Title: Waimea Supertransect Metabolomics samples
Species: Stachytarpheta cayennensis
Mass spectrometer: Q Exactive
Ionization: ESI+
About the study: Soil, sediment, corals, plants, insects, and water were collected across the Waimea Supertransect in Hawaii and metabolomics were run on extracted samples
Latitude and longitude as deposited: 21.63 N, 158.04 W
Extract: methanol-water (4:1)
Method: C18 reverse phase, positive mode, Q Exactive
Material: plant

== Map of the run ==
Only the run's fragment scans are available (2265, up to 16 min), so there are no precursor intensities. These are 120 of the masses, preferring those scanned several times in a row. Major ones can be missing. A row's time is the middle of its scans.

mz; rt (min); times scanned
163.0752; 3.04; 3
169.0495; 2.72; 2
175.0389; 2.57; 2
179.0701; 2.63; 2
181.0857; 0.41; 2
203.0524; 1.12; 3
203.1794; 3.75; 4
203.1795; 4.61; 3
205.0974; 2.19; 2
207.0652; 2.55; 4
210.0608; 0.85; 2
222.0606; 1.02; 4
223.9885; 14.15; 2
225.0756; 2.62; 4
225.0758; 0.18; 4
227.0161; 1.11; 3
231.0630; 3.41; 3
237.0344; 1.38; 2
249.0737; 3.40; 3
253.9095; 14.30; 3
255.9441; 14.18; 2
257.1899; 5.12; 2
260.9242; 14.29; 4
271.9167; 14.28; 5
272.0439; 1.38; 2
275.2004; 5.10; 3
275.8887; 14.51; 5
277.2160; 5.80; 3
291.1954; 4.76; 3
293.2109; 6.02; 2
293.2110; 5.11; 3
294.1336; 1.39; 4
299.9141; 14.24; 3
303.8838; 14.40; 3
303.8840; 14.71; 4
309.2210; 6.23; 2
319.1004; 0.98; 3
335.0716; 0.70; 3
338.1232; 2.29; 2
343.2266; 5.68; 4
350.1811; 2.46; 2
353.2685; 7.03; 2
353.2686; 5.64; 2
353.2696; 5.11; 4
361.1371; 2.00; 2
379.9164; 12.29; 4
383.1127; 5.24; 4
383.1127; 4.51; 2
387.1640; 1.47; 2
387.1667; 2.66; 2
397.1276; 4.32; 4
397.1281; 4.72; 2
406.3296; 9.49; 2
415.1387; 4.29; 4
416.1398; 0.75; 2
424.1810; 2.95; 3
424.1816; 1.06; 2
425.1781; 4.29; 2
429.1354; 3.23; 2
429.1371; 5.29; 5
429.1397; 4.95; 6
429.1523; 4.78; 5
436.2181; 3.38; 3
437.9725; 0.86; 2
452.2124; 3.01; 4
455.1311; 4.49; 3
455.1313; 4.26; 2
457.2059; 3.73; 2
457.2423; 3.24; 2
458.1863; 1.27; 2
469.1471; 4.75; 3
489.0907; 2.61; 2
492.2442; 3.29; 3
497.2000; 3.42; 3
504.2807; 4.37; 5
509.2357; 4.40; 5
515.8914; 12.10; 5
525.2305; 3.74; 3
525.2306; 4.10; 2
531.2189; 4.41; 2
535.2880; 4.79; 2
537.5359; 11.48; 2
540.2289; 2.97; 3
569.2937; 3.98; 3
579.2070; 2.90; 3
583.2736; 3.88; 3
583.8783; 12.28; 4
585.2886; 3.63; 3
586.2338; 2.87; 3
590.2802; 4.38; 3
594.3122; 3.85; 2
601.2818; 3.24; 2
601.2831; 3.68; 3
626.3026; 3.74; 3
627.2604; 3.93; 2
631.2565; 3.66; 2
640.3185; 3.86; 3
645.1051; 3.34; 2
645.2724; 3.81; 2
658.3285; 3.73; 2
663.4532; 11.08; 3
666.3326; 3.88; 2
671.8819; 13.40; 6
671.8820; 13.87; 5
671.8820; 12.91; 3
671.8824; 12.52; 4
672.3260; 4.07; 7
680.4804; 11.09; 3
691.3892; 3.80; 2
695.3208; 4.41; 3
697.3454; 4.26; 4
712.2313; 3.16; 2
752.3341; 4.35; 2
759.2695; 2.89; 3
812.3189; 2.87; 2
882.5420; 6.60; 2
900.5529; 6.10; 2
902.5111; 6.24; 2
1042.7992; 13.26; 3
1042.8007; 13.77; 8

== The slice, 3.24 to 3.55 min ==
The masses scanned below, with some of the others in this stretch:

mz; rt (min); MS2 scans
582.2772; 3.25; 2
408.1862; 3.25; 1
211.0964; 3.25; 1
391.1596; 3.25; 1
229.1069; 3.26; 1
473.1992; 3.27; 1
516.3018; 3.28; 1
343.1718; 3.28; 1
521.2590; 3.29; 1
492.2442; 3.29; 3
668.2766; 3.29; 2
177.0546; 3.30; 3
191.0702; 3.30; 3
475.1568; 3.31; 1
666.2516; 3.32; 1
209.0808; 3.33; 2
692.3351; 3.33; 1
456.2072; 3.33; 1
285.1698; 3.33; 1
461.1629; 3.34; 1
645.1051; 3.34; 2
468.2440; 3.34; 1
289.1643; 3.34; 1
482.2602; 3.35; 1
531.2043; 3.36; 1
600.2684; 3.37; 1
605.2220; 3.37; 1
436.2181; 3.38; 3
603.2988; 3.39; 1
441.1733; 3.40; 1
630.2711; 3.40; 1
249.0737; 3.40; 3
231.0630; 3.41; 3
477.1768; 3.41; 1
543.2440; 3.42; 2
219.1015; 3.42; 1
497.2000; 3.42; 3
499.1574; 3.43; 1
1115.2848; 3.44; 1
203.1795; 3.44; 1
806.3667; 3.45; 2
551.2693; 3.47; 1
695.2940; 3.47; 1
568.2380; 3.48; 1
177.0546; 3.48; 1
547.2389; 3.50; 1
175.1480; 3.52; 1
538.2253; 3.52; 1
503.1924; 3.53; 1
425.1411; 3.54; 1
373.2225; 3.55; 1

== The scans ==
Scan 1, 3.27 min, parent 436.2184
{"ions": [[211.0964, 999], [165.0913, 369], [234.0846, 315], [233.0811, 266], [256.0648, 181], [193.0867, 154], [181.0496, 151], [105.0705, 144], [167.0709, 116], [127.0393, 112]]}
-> Best ion formula, uncertain: C19H34NO10+. A better scan would help confirm this. Confidence 0.72.

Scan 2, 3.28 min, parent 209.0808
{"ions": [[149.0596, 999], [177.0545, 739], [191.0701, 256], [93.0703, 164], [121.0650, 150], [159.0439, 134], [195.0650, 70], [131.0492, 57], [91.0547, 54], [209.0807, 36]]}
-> Peaks explained: 177.0545 C10H9O3+, 149.0596 C9H9O2+. The ion is C11H13O4+. May be an in-source fragment. Confidence 1.00.

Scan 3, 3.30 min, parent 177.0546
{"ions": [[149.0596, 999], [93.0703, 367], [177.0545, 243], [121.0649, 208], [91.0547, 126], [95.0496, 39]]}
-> Peaks explained: 149.0596 C9H9O2+, 121.0649 C8H9O+, 93.0703 C7H9+, 91.0547 C7H7+. The ion is C10H9O3+. Confidence 1.00. Class: Benzofurans.

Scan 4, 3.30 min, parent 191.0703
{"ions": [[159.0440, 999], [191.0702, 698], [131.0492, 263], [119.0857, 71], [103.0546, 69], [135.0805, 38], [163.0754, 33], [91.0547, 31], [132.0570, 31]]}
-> Assigned ions: 163.0754 C10H11O2+, 159.0440 C10H7O2+, 135.0805 C9H11O+, 131.0492 C9H7O+, 119.0857 C9H11+, 103.0546 C8H7+. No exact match. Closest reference: Sinapyl alcohol, COc1cc(C=CCO)cc(OC)c1O ([M+H-H2O]+ 193.0859), shifted by -2.0157 (-H2). Ion formula C11H11O3+. Treat the relationship as a lead only.

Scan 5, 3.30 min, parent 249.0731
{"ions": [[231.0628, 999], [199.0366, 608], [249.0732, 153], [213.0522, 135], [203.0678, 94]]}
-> Losses from the precursor: H2O to 231.0628, 2 H2O to 213.0522. Assigned product ions: 231.0628 C11H12NaO4+, 203.0678 C10H12NaO3+. Tentatively Genipin, COC(=O)C1=COC(O)C2C(CO)=CCC12 (C11H14O5, [M+Na]+). Confidence 0.58.
Candidates for C11H14O5 [M+Na]+, with the chance of each: Genipin, COC(=O)C1=COC(O)C2C(CO)=CCC12 58%; COC(=O)C1=C2CCC(C)=C2C(O)OC1O 7%; something else 35%

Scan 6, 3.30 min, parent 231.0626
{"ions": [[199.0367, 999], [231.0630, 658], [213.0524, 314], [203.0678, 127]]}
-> Losses from the precursor: H2O to 213.0524, CO to 203.0678, CH4O to 199.0367. Peaks explained: 213.0524 C11H10NaO3+, 203.0678 C10H12NaO3+, 199.0367 C10H8NaO3+. Best ion formula, uncertain: C11H12NaO4+. Confidence 0.67.

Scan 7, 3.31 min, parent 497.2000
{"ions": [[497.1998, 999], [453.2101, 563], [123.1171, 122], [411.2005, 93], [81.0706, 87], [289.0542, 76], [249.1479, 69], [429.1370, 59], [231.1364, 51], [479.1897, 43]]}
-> Fragment formulas: 453.2101 C21H34NaO9+, 123.1171 C9H15+. Likely formula C22H34O11 ([M+Na]+, ion C22H34NaO11+). Confidence 0.96.

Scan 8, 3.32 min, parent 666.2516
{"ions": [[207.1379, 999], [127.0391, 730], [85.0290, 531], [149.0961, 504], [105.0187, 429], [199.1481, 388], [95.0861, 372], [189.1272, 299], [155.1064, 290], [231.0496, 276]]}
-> Low-mass fragments fit 149.0961 C10H13O+, 127.0391 C6H7O3+, 105.0187 C3H5O4+, 95.0861 C7H11+, 85.0290 C4H5O2+. Ranked ion formulas (unconfirmed): C28H45NO15P+, score 0.43. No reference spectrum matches.

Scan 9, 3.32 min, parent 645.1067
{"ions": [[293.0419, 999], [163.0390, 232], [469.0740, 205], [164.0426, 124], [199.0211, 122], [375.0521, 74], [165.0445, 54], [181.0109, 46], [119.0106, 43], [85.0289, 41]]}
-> Losses from the precursor: C6H8O6 to 469.0740. Fragments: 469.0740 C21H18NaO11+, 293.0419 C15H10NaO5+, 199.0211 C6H8NaO6+, 163.0390 C9H7O3+. Tentatively O=C(O)C1OC(Oc2cc3oc(-c4ccccc4)cc(=O)c3c(O)c2OC2OC(C(=O)O)C(O)C(O)C2O)C(O)C(O)C1O or a related isomer (C27H26O17, [M+Na]+). Confidence 0.50.

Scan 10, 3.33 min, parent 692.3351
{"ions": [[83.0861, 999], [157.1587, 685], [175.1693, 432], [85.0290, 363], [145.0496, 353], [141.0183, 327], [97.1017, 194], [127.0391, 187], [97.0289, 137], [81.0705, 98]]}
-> Fragment formulas: 175.1693 C10H23O2+, 157.1587 C10H21O+, 85.0290 C4H5O2+, 83.0861 C6H11+. Likely formula C28H50O18 ([M+NH4]+, ion C28H54NO18+). Confidence 0.98.

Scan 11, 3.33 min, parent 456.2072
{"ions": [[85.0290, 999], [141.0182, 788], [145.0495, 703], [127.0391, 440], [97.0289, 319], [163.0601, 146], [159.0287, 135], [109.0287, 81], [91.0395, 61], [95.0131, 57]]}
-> Peaks explained: 145.0495 C6H9O4+, 141.0182 C6H5O4+, 85.0290 C4H5O2+. Likely formula C18H30O12 ([M+NH4]+, ion C18H34NO12+). Confidence 0.99.

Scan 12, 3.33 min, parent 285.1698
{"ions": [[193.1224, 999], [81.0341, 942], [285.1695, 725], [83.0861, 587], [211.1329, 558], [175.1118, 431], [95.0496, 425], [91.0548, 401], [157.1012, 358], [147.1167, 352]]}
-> Peaks explained: 193.1224 C12H17O2+, 83.0861 C6H11+, 81.0341 C5H5O+. The ion is C15H25O5+. Confidence 1.00.

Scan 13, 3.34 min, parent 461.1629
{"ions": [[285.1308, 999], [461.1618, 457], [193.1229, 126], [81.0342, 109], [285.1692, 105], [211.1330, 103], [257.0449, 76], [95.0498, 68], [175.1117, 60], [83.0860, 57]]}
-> Comes out with scan 11, and together they fit one molecule, C18H30O12, as [M+NH4]+ there and [M+Na]+ here. The ion is then C18H30NaO12+.

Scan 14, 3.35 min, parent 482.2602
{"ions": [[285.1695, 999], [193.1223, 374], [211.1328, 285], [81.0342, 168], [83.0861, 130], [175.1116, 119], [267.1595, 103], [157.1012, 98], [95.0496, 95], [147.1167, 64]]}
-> Fragment formulas: 285.1695 C15H25O5+, 211.1328 C12H19O3+, 193.1223 C12H17O2+. Likely formula C21H36O11 ([M+NH4]+, ion C21H40NO11+). Confidence 0.98.

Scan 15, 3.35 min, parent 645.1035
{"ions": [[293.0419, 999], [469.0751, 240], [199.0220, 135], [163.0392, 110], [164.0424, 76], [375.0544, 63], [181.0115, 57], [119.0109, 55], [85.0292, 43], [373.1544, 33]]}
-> Fragment formulas: 469.0751 C21H18NaO11+, 293.0419 C15H10NaO5+. Tentatively O=C(O)C1OC(Oc2cc3oc(-c4ccccc4)cc(=O)c3c(O)c2OC2OC(C(=O)O)C(O)C(O)C2O)C(O)C(O)C1O or a related isomer (C27H26O17, [M+Na]+). Confidence 0.50.

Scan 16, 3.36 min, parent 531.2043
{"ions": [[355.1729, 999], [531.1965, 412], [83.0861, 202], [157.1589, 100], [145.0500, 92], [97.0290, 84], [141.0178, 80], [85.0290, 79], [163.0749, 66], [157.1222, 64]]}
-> Losses from the precursor: C6H8O6 to 355.1729. Low-mass fragments fit 157.1589 C10H21O+, 145.0500 C6H9O4+, 97.0290 C5H5O2+, 85.0290 C4H5O2+, 83.0861 C6H11+. No formula scored well. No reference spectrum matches.

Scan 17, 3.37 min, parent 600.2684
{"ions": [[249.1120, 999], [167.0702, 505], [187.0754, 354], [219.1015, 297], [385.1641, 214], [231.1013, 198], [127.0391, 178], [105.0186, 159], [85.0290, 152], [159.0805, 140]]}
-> Low-mass fragments fit 127.0391 C6H7O3+, 105.0186 C3H5O4+, 85.0290 C4H5O2+. No formula scored well. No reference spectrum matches.

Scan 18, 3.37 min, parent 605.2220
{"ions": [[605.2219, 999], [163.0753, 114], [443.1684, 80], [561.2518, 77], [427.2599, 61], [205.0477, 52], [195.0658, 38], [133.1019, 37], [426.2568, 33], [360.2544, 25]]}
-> Best ion formula, uncertain: C28H38NaO13+. This ion alone may not settle the call. Confidence 0.66.

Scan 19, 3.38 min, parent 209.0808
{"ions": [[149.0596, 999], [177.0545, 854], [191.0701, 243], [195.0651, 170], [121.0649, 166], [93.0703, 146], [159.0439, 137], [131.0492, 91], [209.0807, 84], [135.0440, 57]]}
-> Assigned ions: 195.0651 C10H11O4+, 191.0701 C11H11O3+, 177.0545 C10H9O3+, 149.0596 C9H9O2+, 121.0649 C8H9O+, 93.0703 C7H9+. The ion is C11H13O4+. Confidence 1.00.

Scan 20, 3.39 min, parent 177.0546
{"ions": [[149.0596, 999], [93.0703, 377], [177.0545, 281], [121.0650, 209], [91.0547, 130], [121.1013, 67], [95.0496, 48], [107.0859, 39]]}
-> Fragments: 149.0596 C9H9O2+, 121.0650 C8H9O+, 95.0496 C6H7O+, 93.0703 C7H9+, 91.0547 C7H7+. The ion is C10H9O3+. Confidence 1.00.

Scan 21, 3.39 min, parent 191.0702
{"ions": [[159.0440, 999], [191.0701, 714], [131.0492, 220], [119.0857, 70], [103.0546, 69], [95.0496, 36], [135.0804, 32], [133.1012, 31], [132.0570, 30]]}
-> Fragments: 159.0440 C10H7O2+, 131.0492 C9H7O+. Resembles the [M+H-H2O]+ spectrum of Sinapyl alcohol (COc1cc(C=CCO)cc(OC)c1O, m/z 193.0859); the precursor differs by -H2. Ion formula C11H11O3+. The scaffold is a hypothesis.

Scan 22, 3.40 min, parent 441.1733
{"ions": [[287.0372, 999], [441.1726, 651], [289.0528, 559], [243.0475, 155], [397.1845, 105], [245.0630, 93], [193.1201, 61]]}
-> Fragment formulas: 289.0528 C9H14NaO9+, 287.0372 C9H12NaO9+, 243.0475 C8H12NaO7+. Likely formula C19H30O10 ([M+Na]+, ion C19H30NaO10+). Confidence 0.99.

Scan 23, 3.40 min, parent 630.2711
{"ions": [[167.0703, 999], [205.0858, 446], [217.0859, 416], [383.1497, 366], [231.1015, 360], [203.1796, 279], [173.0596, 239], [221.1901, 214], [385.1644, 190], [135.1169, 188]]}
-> Low-mass fragments fit 135.1169 C10H15+. Ranked ion formulas (unconfirmed): C36H40NO9+, score 0.10. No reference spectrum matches.

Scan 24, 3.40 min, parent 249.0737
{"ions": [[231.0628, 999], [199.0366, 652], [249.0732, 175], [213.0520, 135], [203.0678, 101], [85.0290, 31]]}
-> Losses from the precursor: H2O to 231.0628, 2 H2O to 213.0520, CH2O2 to 203.0678. Assigned ions: 231.0628 C11H12NaO4+, 203.0678 C10H12NaO3+. Tentatively Genipin, COC(=O)C1=COC(O)C2C(CO)=CCC12 (C11H14O5, [M+Na]+). Confidence 0.58.
Candidates for C11H14O5 [M+Na]+, with the chance of each: Genipin, COC(=O)C1=COC(O)C2C(CO)=CCC12 58%; COC(=O)C1=C2CCC(C)=C2C(O)OC1O 7%; something else 35%

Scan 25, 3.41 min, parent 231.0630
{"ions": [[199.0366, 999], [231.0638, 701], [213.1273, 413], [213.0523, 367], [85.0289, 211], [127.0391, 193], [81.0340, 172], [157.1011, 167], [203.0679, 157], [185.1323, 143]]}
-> Losses from the precursor: H2O to 213.0523, CO to 203.0679, CH4O to 199.0366. Likely formula C11H12O4 ([M+Na]+, ion C11H12NaO4+). A better scan would help confirm this. Confidence 0.79.

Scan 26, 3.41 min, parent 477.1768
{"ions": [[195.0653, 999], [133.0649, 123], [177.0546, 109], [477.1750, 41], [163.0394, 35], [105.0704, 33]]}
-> The ion is C24H29O10+. Confidence 0.91.
Candidates for C24H28O10 [M+H]+, with the chance of each: COc1ccc(C=CC(=O)OCC2OC(OCCc3ccc(O)cc3)C(O)C(O)C2O)cc1O (in silico) 12%; something else 88%

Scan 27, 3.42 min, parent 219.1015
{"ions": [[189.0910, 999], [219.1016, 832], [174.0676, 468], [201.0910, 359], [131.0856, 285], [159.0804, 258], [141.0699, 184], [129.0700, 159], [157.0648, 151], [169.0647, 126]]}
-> Assigned product ions: 201.0910 C13H13O2+, 189.0910 C12H13O2+. The ion is C13H15O3+. Confidence 1.00.

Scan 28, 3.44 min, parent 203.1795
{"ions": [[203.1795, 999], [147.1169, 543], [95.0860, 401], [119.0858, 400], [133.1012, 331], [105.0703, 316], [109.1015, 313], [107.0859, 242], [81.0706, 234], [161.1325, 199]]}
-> Fragment formulas: 147.1169 C11H15+, 133.1012 C10H13+, 119.0858 C9H11+, 95.0860 C7H11+. The ion is C15H23+. Confidence 1.00.

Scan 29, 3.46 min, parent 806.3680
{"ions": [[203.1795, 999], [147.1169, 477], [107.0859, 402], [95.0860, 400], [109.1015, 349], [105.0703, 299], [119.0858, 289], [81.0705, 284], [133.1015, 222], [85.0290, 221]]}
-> Low-mass fragments fit 147.1169 C11H15+, 109.1015 C8H13+, 107.0859 C8H11+, 105.0703 C8H9+, 95.0860 C7H11+. No formula scored well. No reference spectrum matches.

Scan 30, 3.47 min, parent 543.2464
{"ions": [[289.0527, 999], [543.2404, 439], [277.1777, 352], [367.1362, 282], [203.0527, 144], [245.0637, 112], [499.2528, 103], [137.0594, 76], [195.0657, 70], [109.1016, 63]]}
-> Low-mass fragments fit 109.1016 C8H13+. No formula scored well. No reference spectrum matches.

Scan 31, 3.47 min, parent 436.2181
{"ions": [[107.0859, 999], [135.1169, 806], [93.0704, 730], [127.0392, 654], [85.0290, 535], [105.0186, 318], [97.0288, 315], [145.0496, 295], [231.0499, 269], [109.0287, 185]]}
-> Comes out with scan 22, and together they fit one molecule, C19H30O10, as [M+Na]+ there and [M+NH4]+ here. The ion is then C19H34NO10+.
Candidates for C19H30O10 [M+NH4]+, with the chance of each: CC(C)C1=CC(OC2OC(COC(=O)CC(=O)O)C(O)C(O)C2O)C(C)(O)CC1 11%; CC(C)C1=C(OC2OC(COC(=O)CC(=O)O)C(O)C(O)C2O)CC(C)(O)CC1 4%; something else 85%

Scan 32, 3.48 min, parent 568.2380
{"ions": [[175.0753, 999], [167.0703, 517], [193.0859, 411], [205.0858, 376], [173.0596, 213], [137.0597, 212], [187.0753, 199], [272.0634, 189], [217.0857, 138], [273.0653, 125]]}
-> Likely formula C27H34O12 ([M+NH4]+, ion C27H38NO12+). Confidence 1.00.
Candidates for C27H34O12 [M+NH4]+, with the chance of each: Eucommin A, COc1cc(C2OCC3C(c4cc(OC)c(OC5OC(CO)C(O)C(O)C5O)c(OC)c4)OCC23)ccc1O 10%; Isoeucommin A, COc1cc(C2OCC3C(c4cc(OC)c(O)c(OC)c4)OCC23)ccc1OC1OC(CO)C(O)C(O)C1O 9%; something else 81%

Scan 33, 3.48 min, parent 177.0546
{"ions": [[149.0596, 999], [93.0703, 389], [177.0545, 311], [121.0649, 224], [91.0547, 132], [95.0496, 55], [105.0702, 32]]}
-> Fragment formulas: 149.0596 C9H9O2+, 93.0703 C7H9+. The ion is C10H9O3+. Confidence 1.00. Class: Benzofurans.

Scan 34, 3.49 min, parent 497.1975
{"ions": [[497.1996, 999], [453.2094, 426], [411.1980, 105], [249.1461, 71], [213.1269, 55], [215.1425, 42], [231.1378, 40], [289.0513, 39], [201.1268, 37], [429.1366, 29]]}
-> Losses from the precursor: CO2 to 453.2094, C3H2O3 to 411.1980. Likely formula C22H34O11 ([M+Na]+, ion C22H34NaO11+). A better scan would help confirm this. Confidence 0.78.

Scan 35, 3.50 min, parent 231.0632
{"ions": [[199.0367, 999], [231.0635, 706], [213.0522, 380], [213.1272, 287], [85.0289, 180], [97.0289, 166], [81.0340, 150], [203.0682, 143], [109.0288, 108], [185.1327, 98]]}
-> Losses from the precursor: H2O to 213.0522, CO to 203.0682, CH4O to 199.0367. Likely formula C11H12O4 ([M+Na]+, ion C11H12NaO4+). A better scan would help confirm this. Confidence 0.78.

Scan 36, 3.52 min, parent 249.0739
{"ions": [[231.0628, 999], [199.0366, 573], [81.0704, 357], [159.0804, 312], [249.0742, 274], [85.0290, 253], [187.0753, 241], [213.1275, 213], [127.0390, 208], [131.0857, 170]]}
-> Losses from the precursor: H2O to 231.0628. Assigned ions: 231.0628 C11H12NaO4+, 131.0857 C10H11+, 127.0390 C6H7O3+, 85.0290 C4H5O2+, 81.0704 C6H9+. Likely formula C11H14O5 ([M+Na]+, ion C11H14NaO5+). Confidence 0.73.

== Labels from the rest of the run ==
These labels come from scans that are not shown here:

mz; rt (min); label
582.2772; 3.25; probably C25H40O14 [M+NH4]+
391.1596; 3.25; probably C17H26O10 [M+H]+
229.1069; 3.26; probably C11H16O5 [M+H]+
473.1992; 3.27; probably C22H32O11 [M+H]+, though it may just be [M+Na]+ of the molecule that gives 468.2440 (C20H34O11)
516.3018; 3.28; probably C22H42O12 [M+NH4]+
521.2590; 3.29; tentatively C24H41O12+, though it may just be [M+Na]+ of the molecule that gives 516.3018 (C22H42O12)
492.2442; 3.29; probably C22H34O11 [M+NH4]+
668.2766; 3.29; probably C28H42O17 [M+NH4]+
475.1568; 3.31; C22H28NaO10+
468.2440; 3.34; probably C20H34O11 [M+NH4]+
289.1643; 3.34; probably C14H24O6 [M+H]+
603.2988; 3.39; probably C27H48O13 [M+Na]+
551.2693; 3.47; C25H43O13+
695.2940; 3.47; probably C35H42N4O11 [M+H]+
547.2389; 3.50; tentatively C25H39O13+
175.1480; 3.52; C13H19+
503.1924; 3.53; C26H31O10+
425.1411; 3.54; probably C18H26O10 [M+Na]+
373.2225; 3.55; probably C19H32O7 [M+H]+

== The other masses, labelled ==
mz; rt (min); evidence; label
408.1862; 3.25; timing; probably [M+NH4]+ of the molecule that gives 391.1596 (C17H26O10)
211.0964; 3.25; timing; probably [M+H-H2O]+ of the molecule that gives 229.1069 (C11H16O5)
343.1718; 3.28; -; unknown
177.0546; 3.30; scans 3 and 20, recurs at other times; C10H9O3+ (perhaps background, or a peak's tail)
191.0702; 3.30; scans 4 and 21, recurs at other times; C11H11O3+ (perhaps background, or a peak's tail)
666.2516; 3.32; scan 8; unknown
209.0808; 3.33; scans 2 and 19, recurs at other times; C11H13O4+ (perhaps background, or a peak's tail)
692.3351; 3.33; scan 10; probably C28H50O18 [M+NH4]+
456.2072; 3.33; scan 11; probably C18H30O12 [M+NH4]+
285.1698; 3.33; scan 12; C15H25O5+
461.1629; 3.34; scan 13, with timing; probably [M+Na]+ of the molecule that gives 456.2072 (C18H30O12)
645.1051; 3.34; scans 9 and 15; tentatively O=C(O)C1OC(Oc2cc3oc(-c4ccccc4)cc(=O)c3c(O)c2OC2OC(C(=O)O)C(O)C(O)C2O)C(O)C(O)C1O or an isomer, C27H26O17 [M+Na]+
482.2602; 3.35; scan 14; probably C21H36O11 [M+NH4]+
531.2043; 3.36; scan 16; unknown
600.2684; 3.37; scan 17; unknown
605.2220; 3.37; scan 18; tentatively C28H38NaO13+
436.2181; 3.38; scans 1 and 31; probably C19H30O10 [M+NH4]+
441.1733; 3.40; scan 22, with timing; probably [M+Na]+ of the molecule that gives 436.2181 (C19H30O10)
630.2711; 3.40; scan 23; unknown
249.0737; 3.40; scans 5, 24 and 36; tentatively Genipin, C11H14O5 [M+Na]+
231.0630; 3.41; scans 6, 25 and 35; probably C11H12O4 [M+Na]+
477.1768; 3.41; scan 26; C24H29O10+
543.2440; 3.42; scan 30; unknown
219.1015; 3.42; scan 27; C13H15O3+
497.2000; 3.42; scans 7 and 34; probably C22H34O11 [M+Na]+
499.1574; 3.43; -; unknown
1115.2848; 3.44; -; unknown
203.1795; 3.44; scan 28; C15H23+
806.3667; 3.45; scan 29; unknown
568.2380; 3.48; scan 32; probably C27H34O12 [M+NH4]+
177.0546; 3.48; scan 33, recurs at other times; C10H9O3+ (perhaps background, or a peak's tail)
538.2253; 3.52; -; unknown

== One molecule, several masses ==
- At 3.25 min, 2 masses probably come from one molecule, C17H26O10: 391.1596 [M+H]+ and 408.1862 [M+NH4]+.
- At 3.26 min, 2 masses probably come from one molecule, C11H16O5: 229.1069 [M+H]+ and 211.0964 [M+H-H2O]+.
- At 3.33 min, 2 masses probably come from one molecule, C18H30O12: 456.2072 [M+NH4]+ and 461.1629 [M+Na]+.
- At 3.38 min, 2 masses probably come from one molecule, C19H30O10: 436.2181 [M+NH4]+ and 441.1733 [M+Na]+.